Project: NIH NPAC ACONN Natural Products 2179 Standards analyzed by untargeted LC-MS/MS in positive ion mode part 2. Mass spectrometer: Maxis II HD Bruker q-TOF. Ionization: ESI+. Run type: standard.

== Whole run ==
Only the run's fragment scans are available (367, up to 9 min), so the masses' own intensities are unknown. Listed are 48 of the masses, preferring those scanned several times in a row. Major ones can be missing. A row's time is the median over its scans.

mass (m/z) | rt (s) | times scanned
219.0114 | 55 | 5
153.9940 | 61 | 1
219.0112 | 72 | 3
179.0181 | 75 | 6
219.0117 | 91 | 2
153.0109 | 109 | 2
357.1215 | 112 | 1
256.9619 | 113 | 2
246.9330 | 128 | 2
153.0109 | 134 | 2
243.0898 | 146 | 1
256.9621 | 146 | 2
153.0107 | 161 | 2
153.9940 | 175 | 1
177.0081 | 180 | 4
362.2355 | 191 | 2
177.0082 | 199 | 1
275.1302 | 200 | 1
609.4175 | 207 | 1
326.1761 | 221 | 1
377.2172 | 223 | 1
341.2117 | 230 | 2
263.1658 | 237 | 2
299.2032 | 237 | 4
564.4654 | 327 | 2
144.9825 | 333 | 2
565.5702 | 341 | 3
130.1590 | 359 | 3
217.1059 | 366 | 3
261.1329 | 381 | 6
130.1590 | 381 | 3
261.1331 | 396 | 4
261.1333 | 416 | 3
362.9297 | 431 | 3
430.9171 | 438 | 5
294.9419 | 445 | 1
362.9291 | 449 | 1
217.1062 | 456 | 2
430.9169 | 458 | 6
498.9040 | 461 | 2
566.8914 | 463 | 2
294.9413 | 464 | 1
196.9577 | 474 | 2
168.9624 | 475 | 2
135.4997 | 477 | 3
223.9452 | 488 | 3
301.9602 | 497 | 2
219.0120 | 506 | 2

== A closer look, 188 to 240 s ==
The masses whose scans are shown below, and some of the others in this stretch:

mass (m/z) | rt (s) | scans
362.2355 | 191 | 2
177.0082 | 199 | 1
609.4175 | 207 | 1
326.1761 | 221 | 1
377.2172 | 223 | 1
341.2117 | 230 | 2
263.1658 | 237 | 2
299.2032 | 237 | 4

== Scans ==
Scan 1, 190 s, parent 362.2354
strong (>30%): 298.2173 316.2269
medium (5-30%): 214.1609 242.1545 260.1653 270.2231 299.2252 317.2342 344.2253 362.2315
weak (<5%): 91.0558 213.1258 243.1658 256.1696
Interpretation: Composition C21H32NO4+; not identified further. Estimated probability 0.91.

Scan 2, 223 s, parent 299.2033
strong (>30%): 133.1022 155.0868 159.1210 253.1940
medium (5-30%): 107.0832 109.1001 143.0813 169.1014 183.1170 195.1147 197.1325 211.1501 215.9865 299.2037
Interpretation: Composition C20H27O2+; not identified further. Estimated probability 0.90.

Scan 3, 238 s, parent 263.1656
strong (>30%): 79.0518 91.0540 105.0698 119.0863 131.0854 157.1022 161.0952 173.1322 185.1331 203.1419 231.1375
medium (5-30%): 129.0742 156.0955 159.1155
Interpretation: Composition C16H23O3+; not identified further. Estimated probability 0.98.

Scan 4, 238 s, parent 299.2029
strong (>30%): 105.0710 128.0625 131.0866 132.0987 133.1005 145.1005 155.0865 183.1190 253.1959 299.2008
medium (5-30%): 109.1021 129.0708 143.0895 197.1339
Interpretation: Composition C20H27O2+; not identified further. Estimated probability 0.94.

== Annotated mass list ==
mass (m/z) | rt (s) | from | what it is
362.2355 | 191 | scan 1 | C21H32NO4+
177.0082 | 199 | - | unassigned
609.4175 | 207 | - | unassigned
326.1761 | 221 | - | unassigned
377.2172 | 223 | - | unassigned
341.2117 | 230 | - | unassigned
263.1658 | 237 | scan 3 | C16H23O3+
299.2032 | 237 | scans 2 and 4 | C20H27O2+